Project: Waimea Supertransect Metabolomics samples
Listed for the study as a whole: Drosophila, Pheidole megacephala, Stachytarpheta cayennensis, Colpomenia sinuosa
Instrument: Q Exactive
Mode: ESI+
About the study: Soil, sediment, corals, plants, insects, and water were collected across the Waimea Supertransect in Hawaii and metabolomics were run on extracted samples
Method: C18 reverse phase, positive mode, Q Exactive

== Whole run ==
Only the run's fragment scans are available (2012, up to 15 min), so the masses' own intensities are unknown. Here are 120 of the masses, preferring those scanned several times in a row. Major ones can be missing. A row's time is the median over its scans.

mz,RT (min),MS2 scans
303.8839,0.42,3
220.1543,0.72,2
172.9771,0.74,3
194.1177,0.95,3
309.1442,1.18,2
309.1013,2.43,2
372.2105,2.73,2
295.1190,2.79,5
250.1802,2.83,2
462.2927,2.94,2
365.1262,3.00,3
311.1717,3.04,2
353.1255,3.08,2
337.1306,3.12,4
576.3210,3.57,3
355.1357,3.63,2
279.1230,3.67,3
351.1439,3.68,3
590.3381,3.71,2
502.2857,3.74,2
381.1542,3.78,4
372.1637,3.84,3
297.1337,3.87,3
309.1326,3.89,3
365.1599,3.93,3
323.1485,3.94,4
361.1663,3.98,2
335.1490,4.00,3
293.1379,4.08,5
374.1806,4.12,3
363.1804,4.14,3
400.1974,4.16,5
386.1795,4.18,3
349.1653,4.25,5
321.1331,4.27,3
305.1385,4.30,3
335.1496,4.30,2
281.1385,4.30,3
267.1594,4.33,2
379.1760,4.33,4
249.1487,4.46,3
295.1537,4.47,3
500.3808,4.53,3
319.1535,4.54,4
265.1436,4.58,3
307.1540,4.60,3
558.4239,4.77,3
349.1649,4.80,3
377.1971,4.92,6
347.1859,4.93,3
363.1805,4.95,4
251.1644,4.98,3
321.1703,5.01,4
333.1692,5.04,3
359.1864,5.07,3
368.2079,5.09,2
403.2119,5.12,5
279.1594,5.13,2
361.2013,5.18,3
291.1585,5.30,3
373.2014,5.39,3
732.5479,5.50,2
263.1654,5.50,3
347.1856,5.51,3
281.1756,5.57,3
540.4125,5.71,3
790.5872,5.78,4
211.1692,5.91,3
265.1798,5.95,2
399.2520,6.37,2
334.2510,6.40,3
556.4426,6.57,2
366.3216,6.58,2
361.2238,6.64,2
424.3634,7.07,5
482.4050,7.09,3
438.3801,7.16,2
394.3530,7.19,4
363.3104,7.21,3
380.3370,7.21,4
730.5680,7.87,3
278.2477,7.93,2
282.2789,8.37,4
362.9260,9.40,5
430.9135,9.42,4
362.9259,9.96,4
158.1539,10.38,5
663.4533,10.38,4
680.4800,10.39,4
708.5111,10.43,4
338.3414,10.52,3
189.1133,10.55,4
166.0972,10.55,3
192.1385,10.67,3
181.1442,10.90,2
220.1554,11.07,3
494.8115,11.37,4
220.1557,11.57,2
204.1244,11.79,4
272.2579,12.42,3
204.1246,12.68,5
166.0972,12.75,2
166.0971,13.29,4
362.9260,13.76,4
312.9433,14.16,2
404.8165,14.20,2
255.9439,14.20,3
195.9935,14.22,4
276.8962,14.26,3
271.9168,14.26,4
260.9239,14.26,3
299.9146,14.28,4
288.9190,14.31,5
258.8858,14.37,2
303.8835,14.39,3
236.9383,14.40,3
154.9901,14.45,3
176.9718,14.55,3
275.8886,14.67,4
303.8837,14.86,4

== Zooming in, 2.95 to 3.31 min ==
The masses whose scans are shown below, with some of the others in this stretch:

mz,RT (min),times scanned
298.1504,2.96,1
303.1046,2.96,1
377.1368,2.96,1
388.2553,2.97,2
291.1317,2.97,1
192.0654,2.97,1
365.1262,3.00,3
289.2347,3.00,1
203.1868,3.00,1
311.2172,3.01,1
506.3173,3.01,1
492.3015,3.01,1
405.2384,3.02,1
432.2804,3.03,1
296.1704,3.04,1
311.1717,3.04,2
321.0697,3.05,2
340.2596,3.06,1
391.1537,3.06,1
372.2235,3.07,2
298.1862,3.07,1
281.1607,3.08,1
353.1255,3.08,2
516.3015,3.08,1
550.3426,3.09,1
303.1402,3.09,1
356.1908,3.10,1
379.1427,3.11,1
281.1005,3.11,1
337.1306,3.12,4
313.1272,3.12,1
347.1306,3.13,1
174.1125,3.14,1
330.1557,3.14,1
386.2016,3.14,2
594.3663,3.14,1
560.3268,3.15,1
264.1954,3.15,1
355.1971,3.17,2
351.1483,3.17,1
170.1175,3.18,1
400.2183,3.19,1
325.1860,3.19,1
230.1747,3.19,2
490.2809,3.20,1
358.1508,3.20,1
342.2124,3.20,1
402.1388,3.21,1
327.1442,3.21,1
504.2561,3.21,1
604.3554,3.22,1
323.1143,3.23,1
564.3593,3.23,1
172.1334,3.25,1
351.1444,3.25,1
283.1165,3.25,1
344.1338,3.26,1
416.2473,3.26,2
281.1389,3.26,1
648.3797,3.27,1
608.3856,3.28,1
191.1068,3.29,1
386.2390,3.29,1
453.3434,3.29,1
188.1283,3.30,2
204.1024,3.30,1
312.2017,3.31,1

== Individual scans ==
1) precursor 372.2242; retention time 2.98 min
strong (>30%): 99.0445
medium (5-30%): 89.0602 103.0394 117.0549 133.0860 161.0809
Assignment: Ion C15H34NO9+, likely [M+NH4]+ of C15H30O9; structure open. Estimated probability 0.95. Likely class: Carboxylic acids and derivatives.
Annotated peaks: 161.0809 C7H13O4+ | 133.0860 C6H13O3+ | 117.0549 C5H9O3+ | 103.0394 C4H7O3+ | 99.0445 C5H7O2+ | 89.0602 C4H9O2+

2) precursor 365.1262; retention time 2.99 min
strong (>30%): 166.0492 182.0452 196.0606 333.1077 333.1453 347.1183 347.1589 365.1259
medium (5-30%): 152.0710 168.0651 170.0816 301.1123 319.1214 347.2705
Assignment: Ion formula probably C18H22ClN2O4+. This scan alone may not settle the call. Estimated probability 0.73.
Chance of each structure for C18H21ClN2O4 [M+H]+: COCC1CCCN1C(=O)c1onc(-c2ccc(Cl)cc2)c1C(C)O 0.24 | COCC1CCCN1C(=O)c1c(-c2ccc(Cl)cc2)noc1C(C)O 0.18 | other 0.58
Annotated peaks: 365.1259 C18H22ClN2O4+ (precursor) | 347.1183 C18H20ClN2O3+ (H2O lost) | 319.1214 C17H20ClN2O2+ (CH2O2 lost) | 301.1123 C17H18ClN2O+ (CH2O2 + H2O lost) | 196.0606 C9H10NO4+ | 182.0452 C8H8NO4+ | 170.0816 C8H12NO3+ | 168.0651 C8H10NO3+ | 152.0710 C8H10NO2+

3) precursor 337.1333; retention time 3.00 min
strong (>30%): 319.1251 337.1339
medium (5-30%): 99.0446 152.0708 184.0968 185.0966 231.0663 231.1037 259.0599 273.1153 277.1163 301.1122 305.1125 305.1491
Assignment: Probably not a sample metabolite as such: calcium adduct ion, CaC11H27N3O4S+. Estimated probability 0.64.

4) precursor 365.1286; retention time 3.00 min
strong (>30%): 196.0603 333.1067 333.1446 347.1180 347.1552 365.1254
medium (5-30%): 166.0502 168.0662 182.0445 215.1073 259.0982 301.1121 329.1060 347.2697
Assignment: Neutral losses: H2O to 347.1180. By mass alone: 168.0662 C8H10NO3+.

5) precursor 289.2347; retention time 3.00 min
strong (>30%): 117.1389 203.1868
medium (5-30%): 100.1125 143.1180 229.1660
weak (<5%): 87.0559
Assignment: Ion C12H29N6O2+, likely [M+H]+ of C12H28N6O2; structure open. Estimated probability 0.71.
Chance of each structure for C12H28N6O2 [M+H]+: CN(C)NC(=O)NCCCCCCNC(=O)NN(C)C 0.42 | NCCNC(=O)NCCCCCCNC(=O)NCCN 0.20 | other 0.38
Annotated peaks: 229.1660 C10H21N4O2+ (C2H8N2 lost) | 203.1868 C9H23N4O+ (C3H6N2O lost) | 143.1180 C7H15N2O+ | 117.1389 C6H17N2+ | 100.1125 C6H14N+

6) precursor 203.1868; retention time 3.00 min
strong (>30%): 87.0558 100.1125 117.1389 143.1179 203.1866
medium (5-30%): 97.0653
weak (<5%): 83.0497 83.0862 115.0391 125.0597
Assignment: Ion formula C9H23N4O+; adduct and structure open. Estimated probability 0.98.
Annotated peaks: 203.1866 C9H23N4O+ (precursor) | 143.1179 C7H15N2O+ (C2H8N2 lost) | 117.1389 C6H17N2+ (C3H6N2O lost) | 100.1125 C6H14N+ | 97.0653 C6H9O+ | 87.0558 C3H7N2O+

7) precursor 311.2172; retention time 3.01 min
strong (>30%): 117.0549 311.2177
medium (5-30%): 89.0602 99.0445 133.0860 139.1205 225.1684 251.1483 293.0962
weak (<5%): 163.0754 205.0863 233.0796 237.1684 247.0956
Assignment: Appears at about the same time as scan 5, and the two masses fit one molecule, C12H28N6O2, as [M+H]+ there and [M+Na]+ here. That would make the ion C12H28N6NaO2+.
Annotated peaks: 311.2177 C12H28N6NaO2+ (precursor) | 251.1483 C10H20N4NaO2+ (C2H8N2 lost) | 237.1684 C10H22N4NaO+ (C2H6N2O lost) | 225.1684 C9H22N4NaO+ (C3H6N2O lost) | 139.1205 C6H16N2Na+ | 99.0445 C5H7O2+

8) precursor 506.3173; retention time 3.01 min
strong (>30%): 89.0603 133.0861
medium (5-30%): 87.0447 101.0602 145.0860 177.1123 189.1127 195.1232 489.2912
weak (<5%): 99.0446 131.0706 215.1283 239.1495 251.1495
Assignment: Ion C21H48NO12+, likely [M+NH4]+ of C21H44O12; structure open. Estimated probability 0.99.
Chance of each structure for C21H44O12 [M+NH4]+: OCCOCCOCCOCCOCCOCC(O)COCCOCCOCCOCCO (in silico) 0.06 | OCCOCCOCCOCCOCCOCCOCC(O)COCCOCCOCCO (in silico) 0.06 | other 0.88
Annotated peaks: 489.2912 C21H45O12+ (NH3 lost) | 239.1495 C10H23O6+ | 215.1283 C11H19O4+ | 195.1232 C8H19O5+ | 189.1127 C9H17O4+ | 177.1123 C8H17O4+ | 145.0860 C7H13O3+ | 133.0861 C6H13O3+ | 101.0602 C5H9O2+ | 89.0603 C4H9O2+ | 87.0447 C4H7O2+

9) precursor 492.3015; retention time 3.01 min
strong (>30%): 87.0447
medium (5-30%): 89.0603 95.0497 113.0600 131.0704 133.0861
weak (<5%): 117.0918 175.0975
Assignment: [M+NH4]+ of C20H42O12; a weak lead is OCCOCCOCCOCCOCCOOCCOCCOCCOCCOCCO or something close to it. Estimated probability 0.52. Likely class: Organooxygen compounds.
Chance of each structure for C20H42O12 [M+NH4]+: OCCOCCOCCOCCOCCOOCCOCCOCCOCCOCCO 0.20 | other 0.80
Annotated peaks: 175.0975 C8H15O4+ | 133.0861 C6H13O3+ | 131.0704 C6H11O3+ | 113.0600 C6H9O2+ | 95.0497 C6H7O+ | 89.0603 C4H9O2+ | 87.0447 C4H7O2+

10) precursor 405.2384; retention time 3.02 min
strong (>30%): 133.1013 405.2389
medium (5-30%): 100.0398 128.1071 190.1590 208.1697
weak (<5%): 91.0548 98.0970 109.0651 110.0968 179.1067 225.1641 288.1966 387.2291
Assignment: Ion formula probably C22H33N2O5+. Estimated probability 0.65.
Annotated peaks: 405.2389 C22H33N2O5+ (precursor) | 387.2291 C22H31N2O4+ (H2O lost) | 288.1966 C18H26NO2+ | 208.1697 C13H22NO+ | 190.1590 C13H20N+ | 179.1067 C11H15O2+ | 133.1013 C10H13+ | 128.1071 C7H14NO+ | 110.0968 C7H12N+ | 109.0651 C7H9O+ | 100.0398 C4H6NO2+ | 91.0548 C7H7+

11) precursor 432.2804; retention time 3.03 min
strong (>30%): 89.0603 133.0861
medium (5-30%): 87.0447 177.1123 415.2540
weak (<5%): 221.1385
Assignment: Likely Nonaethylene glycol, OCCOCCOCCOCCOCCOCCOCCOCCOCCO (C18H38O10, [M+NH4]+). Estimated probability 0.88. Likely class: Organooxygen compounds.
Chance of each structure for C18H38O10 [M+NH4]+: Nonaethylene glycol, OCCOCCOCCOCCOCCOCCOCCOCCOCCO 0.88 | other 0.12
Annotated peaks: 415.2540 C18H39O10+ (NH3 lost) | 177.1123 C8H17O4+ | 133.0861 C6H13O3+ | 89.0603 C4H9O2+ | 87.0447 C4H7O2+

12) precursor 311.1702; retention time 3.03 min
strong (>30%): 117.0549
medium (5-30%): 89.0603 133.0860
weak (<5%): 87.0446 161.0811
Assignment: Tentatively COC(=O)COCCOCCOCCOCCOCCO (C13H26O8, [M+H]+). Estimated probability 0.64. Likely class: Carboxylic acids and derivatives.
Chance of each structure for C13H26O8 [M+H]+: COC(=O)COCCOCCOCCOCCOCCO 0.64 | other 0.36
Annotated peaks: 161.0811 C7H13O4+ | 133.0860 C6H13O3+ | 117.0549 C5H9O3+ | 89.0603 C4H9O2+

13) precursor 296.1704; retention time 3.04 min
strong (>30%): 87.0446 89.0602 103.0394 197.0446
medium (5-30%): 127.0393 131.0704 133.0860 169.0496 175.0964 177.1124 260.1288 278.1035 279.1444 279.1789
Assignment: Ion formula probably C12H26NO7+. Estimated probability 0.52.
Annotated peaks: 279.1444 C12H23O7+ (NH3 lost) | 177.1124 C8H17O4+ | 175.0964 C8H15O4+ | 133.0860 C6H13O3+ | 131.0704 C6H11O3+ | 127.0393 C6H7O3+ | 103.0394 C4H7O3+ | 89.0602 C4H9O2+ | 87.0446 C4H7O2+

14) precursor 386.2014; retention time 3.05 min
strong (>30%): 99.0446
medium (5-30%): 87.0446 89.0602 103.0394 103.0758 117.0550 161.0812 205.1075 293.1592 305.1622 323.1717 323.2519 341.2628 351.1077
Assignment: Ion C15H32NO10+, likely [M+NH4]+ of C15H28O10; structure open. Estimated probability 0.92. Likely class: Carboxylic acids and derivatives.
Annotated peaks: 323.1717 C14H27O8+ (CH5NO2 lost) | 293.1592 C13H25O7+ (C2H7NO3 lost) | 205.1075 C9H17O5+ | 161.0812 C7H13O4+ | 117.0550 C5H9O3+ | 103.0758 C5H11O2+ | 103.0394 C4H7O3+ | 99.0446 C5H7O2+ | 89.0602 C4H9O2+ | 87.0446 C4H7O2+

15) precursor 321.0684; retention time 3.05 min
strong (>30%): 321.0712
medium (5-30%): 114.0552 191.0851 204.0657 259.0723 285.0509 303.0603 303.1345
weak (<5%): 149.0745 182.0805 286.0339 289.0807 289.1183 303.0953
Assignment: By mass alone: 114.0552 C5H8NO2+.

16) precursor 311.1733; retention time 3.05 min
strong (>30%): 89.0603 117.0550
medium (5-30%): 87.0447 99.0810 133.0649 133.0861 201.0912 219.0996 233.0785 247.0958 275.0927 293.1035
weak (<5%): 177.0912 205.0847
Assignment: By mass alone: 117.0550 C5H9O3+, 99.0810 C6H11O+, 89.0603 C4H9O2+, 87.0447 C4H7O2+. Commonly read as 89.0603 (polyethylene glycol unit), though other structures fit.

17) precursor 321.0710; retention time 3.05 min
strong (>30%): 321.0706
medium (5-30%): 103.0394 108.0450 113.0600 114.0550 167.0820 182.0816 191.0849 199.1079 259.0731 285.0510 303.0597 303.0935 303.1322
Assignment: Neutral losses: 2 H2O to 285.0510. By mass alone: 114.0550 C5H8NO2+, 113.0600 C6H9O2+, 108.0450 C6H6NO+, 103.0394 C4H7O3+.

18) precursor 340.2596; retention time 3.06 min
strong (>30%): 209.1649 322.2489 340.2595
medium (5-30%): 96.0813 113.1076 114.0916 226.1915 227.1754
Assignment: Likely O=C1CCCCCNC(=O)CCCCCNC(=O)CCCCCN1 (C18H33N3O3, [M+H]+). Estimated probability 0.75.
Chance of each structure for C18H33N3O3 [M+H]+: O=C1CCCCCNC(=O)CCCCCNC(=O)CCCCCN1 0.75 | other 0.25
Annotated peaks: 340.2595 C18H34N3O3+ (precursor) | 322.2489 C18H32N3O2+ (H2O lost) | 227.1754 C12H23N2O2+ | 226.1915 C12H24N3O+ | 209.1649 C12H21N2O+ | 114.0916 C6H12NO+ | 113.1076 C6H13N2+ | 96.0813 C6H10N+

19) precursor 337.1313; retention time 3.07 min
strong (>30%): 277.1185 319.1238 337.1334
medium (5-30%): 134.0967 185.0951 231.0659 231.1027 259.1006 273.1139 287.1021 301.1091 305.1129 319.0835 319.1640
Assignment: Probably not a sample metabolite as such: calcium adduct ion, CaC17H24NO2Na+. Estimated probability 0.63.

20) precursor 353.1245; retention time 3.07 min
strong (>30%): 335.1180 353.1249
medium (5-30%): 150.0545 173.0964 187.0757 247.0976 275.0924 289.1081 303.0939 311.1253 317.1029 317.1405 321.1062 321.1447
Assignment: Ion formula probably C17H21O8+. This scan alone may not settle the call. Estimated probability 0.70.
Annotated peaks: 353.1249 C17H21O8+ (precursor) | 317.1029 C17H17O6+ (2 H2O lost) | 289.1081 C16H17O5+ (CH2O2 + H2O lost) | 275.0924 C15H15O5+ (C2H6O3 lost) | 247.0976 C14H15O4+ | 187.0757 C12H11O2+ | 173.0964 C12H13O+

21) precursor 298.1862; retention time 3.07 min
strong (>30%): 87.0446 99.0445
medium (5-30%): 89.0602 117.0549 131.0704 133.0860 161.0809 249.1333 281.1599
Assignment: Ion C12H28NO7+, likely [M+NH4]+ of C12H24O7; structure open. Estimated probability 0.99.
Annotated peaks: 281.1599 C12H25O7+ (NH3 lost) | 249.1333 C11H21O6+ | 161.0809 C7H13O4+ | 133.0860 C6H13O3+ | 131.0704 C6H11O3+ | 117.0549 C5H9O3+ | 99.0445 C5H7O2+ | 89.0602 C4H9O2+ | 87.0446 C4H7O2+

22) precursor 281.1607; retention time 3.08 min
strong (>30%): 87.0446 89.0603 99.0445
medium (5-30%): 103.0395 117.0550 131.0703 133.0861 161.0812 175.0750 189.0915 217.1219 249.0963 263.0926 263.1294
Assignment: Elutes with scan 21, and the two masses fit one molecule, C12H24O7, as [M+NH4]+ there and [M+H]+ here. So this ion is probably C12H25O7+.
Annotated peaks: 161.0812 C7H13O4+ | 133.0861 C6H13O3+ | 131.0703 C6H11O3+ | 117.0550 C5H9O3+ | 103.0395 C4H7O3+ | 99.0445 C5H7O2+ | 89.0603 C4H9O2+ | 87.0446 C4H7O2+

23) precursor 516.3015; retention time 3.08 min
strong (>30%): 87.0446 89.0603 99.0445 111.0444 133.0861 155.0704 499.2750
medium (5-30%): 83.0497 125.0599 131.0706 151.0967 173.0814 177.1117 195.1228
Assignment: Ion formula probably C22H46NO12+. Estimated probability 0.69.
Chance of each structure for C22H42O12 [M+NH4]+: OCCOCCOCCOCCOC1COC2C(OCCOCCOCCOCCO)COC12 0.28 | O=C(CCCCC(=O)OCCOCCOCCOCCO)OCCOCCOCCOCCO 0.06 | OCCOCCOCCOCCOCCOC1COC2C(OCCOCCOCCO)COC12 (in silico) 0.03 | other 0.63
Annotated peaks: 499.2750 C22H43O12+ (NH3 lost) | 195.1228 C8H19O5+ | 177.1117 C8H17O4+ | 173.0814 C8H13O4+ | 155.0704 C8H11O3+ | 151.0967 C6H15O4+ | 133.0861 C6H13O3+ | 131.0706 C6H11O3+ | 125.0599 C7H9O2+ | 111.0444 C6H7O2+ | 99.0445 C5H7O2+ | 89.0603 C4H9O2+ | 87.0446 C4H7O2+ | 83.0497 C5H7O+

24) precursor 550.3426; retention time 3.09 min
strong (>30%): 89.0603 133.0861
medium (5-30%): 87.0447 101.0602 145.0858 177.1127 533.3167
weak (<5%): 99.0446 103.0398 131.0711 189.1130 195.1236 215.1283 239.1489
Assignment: [M+NH4]+ of C23H48O13; a weak lead is OCCOCCOCCOCC(COCCOCCO)(COCCOCCO)COCCOCCO or something close to it. Estimated probability 0.51.
Annotated peaks: 533.3167 C23H49O13+ (NH3 lost) | 195.1236 C8H19O5+ | 189.1130 C9H17O4+ | 177.1127 C8H17O4+ | 145.0858 C7H13O3+ | 133.0861 C6H13O3+ | 103.0398 C4H7O3+ | 101.0602 C5H9O2+ | 99.0446 C5H7O2+ | 89.0603 C4H9O2+ | 87.0447 C4H7O2+

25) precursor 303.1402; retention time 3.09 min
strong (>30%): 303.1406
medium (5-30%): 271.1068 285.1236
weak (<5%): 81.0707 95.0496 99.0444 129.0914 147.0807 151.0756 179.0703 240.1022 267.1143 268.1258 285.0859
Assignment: Ion C12H24NaO7+, likely [M+Na]+ of C12H24O7; structure open. Another ion of the same compound would help confirm this. Estimated probability 0.90.
Annotated peaks: 303.1406 C12H24NaO7+ (precursor) | 179.0703 C10H11O3+ | 151.0756 C9H11O2+ | 147.0807 C10H11O+ | 129.0914 C7H13O2+ | 99.0444 C5H7O2+ | 95.0496 C6H7O+ | 81.0707 C6H9+

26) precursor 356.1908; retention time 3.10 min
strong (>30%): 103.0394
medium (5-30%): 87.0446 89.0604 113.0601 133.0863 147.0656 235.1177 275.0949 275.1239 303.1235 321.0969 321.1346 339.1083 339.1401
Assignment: Ion C14H30NO9+, likely [M+NH4]+ of C14H26O9; structure open. Estimated probability 0.91. Likely class: Carboxylic acids and derivatives.
Annotated peaks: 235.1177 C10H19O6+ | 147.0656 C6H11O4+ | 133.0863 C6H13O3+ | 113.0601 C6H9O2+ | 103.0394 C4H7O3+ | 89.0604 C4H9O2+ | 87.0446 C4H7O2+

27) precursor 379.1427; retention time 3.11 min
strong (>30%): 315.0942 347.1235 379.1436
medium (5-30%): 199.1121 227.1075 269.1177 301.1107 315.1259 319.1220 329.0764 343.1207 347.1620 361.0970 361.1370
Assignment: Neutral losses: C2H4O2 to 319.1220.

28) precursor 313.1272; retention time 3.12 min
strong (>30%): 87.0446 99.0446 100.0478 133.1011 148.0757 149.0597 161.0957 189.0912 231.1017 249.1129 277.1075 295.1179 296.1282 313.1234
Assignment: Neutral losses: H2O to 295.1179, 2 H2O to 277.1075, CH2O2 + H2O to 249.1129. By mass alone: 133.1011 C10H13+, 99.0446 C5H7O2+, 87.0446 C4H7O2+.

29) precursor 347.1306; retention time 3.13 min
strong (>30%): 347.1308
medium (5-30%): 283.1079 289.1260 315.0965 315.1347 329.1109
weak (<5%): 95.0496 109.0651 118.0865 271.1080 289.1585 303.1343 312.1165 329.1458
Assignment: Ion formula probably C13H24NaO9+. Another ion of the same compound would help confirm this.

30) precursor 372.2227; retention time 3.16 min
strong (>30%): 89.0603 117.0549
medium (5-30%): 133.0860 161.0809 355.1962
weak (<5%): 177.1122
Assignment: Likely COC(=O)COCCOCCOCCOCCOCCOCCO (C15H30O9, [M+NH4]+). Estimated probability 0.73. Likely class: Carboxylic acids and derivatives.
Chance of each structure for C15H30O9 [M+NH4]+: COC(=O)COCCOCCOCCOCCOCCOCCO 0.73 | O=C(O)CCOCCOCCOCCOCCOCCOCCO 0.05 | other 0.22
Annotated peaks: 355.1962 C15H31O9+ (NH3 lost) | 177.1122 C8H17O4+ | 161.0809 C7H13O4+ | 133.0860 C6H13O3+ | 117.0549 C5H9O3+ | 89.0603 C4H9O2+

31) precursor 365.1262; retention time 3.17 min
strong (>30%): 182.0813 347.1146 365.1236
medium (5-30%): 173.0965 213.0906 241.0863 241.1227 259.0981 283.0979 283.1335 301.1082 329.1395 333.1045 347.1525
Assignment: Tentative formulas, best first: C19H17N4O4+, score 0.08.

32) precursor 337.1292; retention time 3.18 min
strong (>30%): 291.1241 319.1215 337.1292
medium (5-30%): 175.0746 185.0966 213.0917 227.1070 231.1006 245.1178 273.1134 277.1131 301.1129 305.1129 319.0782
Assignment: Ion formula probably C17H21O7+. Estimated probability 0.65.
Annotated peaks: 337.1292 C17H21O7+ (precursor) | 291.1241 C16H19O5+ (CH2O2 lost) | 273.1134 C16H17O4+ (CH2O2 + H2O lost) | 245.1178 C15H17O3+ (C2H4O4 lost) | 227.1070 C15H15O2+ | 213.0917 C14H13O2+ | 185.0966 C13H13O+

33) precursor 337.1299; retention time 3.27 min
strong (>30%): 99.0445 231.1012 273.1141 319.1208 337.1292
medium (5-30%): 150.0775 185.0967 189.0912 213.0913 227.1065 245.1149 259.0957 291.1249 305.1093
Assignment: Ion formula C17H21O7+; adduct and structure open. This scan alone may not settle the call. Estimated probability 0.95.
Annotated peaks: 337.1292 C17H21O7+ (precursor) | 291.1249 C16H19O5+ (CH2O2 lost) | 273.1141 C16H17O4+ (CH2O2 + H2O lost) | 231.1012 C14H15O3+ | 227.1065 C15H15O2+ | 213.0913 C14H13O2+ | 189.0912 C12H13O2+ | 185.0967 C13H13O+ | 99.0445 C5H7O2+

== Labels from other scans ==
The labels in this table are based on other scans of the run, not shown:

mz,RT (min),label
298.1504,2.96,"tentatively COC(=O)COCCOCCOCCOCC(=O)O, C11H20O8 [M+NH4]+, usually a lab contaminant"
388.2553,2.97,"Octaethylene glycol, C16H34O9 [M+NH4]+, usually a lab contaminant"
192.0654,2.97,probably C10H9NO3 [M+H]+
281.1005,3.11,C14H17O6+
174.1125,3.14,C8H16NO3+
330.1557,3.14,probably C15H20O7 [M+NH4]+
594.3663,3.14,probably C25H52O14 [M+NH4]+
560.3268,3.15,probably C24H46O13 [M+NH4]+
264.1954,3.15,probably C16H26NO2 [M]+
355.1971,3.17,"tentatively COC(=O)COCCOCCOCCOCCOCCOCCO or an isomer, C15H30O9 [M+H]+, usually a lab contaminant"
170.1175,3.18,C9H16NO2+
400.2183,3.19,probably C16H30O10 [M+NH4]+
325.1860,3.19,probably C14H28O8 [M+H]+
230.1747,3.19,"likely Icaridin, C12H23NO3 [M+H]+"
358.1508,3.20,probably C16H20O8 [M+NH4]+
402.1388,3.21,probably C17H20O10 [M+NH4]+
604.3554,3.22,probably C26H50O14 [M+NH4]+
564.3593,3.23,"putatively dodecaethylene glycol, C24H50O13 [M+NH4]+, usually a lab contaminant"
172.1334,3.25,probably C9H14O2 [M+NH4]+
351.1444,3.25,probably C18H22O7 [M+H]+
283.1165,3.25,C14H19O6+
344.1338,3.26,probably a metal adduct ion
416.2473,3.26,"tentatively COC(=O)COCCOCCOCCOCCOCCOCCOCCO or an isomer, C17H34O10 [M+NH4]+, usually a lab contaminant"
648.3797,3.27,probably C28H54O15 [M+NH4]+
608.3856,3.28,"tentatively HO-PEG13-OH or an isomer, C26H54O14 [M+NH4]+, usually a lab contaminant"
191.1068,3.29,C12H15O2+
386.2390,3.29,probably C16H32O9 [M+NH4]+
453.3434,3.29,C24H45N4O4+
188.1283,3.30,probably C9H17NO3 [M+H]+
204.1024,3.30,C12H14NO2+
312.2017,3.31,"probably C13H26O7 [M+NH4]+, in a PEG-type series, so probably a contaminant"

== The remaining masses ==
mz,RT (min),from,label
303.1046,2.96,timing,"probably [M+Na]+ of the molecule that gives 298.1504 (tentatively COC(=O)COCCOCCOCCOCC(=O)O), usually a lab contaminant"
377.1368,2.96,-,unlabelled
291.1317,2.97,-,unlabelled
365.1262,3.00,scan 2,tentatively C18H22ClN2O4+
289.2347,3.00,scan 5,probably C12H28N6O2 [M+H]+
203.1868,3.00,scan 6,C9H23N4O+
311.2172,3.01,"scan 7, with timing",probably [M+Na]+ of the molecule that gives 289.2347 (C12H28N6O2)
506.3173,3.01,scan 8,probably C21H44O12 [M+NH4]+
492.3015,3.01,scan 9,"tentatively OCCOCCOCCOCCOCCOOCCOCCOCCOCCOCCO or an isomer, C20H42O12 [M+NH4]+, usually a lab contaminant"
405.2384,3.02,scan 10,tentatively C22H33N2O5+
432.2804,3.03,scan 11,"likely Nonaethylene glycol, C18H38O10 [M+NH4]+, usually a lab contaminant"
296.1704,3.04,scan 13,tentatively C12H26NO7+
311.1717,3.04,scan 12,"tentatively COC(=O)COCCOCCOCCOCCOCCO, C13H26O8 [M+H]+, usually a lab contaminant"
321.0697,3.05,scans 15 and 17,unlabelled
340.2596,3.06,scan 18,"likely O=C1CCCCCNC(=O)CCCCCNC(=O)CCCCCN1, C18H33N3O3 [M+H]+, usually a lab contaminant"
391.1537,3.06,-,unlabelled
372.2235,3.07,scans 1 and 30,"likely COC(=O)COCCOCCOCCOCCOCCOCCO, C15H30O9 [M+NH4]+, usually a lab contaminant"
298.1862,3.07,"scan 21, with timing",probably [M+NH4]+ of the molecule that gives 281.1607 (C12H24O7)
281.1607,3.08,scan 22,probably C12H24O7 [M+H]+
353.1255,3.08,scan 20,tentatively C17H21O8+
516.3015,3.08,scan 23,tentatively C22H46NO12+
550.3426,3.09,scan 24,"tentatively OCCOCCOCCOCC(COCCOCCO)(COCCOCCO)COCCOCCO or an isomer, C23H48O13 [M+NH4]+, usually a lab contaminant"
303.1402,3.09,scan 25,probably C12H24O7 [M+Na]+
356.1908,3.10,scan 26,probably C14H26O9 [M+NH4]+
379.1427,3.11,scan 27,unlabelled
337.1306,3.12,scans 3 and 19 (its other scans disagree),probably a calcium adduct ion
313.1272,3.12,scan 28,unlabelled
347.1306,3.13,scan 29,tentatively C13H24NaO9+
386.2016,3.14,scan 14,probably C15H28O10 [M+NH4]+
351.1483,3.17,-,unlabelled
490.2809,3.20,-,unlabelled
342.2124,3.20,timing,probably [M+NH4]+ of the molecule that gives 325.1860 (C14H28O8)
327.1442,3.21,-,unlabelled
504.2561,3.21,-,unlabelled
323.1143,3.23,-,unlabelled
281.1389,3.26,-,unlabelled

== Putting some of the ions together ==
- At 2.96 min, 2 masses probably come from one molecule, tentatively COC(=O)COCCOCCOCCOCC(=O)O (C11H20O8), usually a lab contaminant: 298.1504 [M+NH4]+ and 303.1046 [M+Na]+.
- At 3.00 min, 2 masses probably come from one molecule, C12H28N6O2: 289.2347 [M+H]+ and 311.2172 [M+Na]+.
- At 3.08 min, 2 masses probably come from one molecule, C12H24O7: 281.1607 [M+H]+ and 298.1862 [M+NH4]+.
- At 3.19 min, 2 masses probably come from one molecule, C14H28O8: 325.1860 [M+H]+ and 342.2124 [M+NH4]+.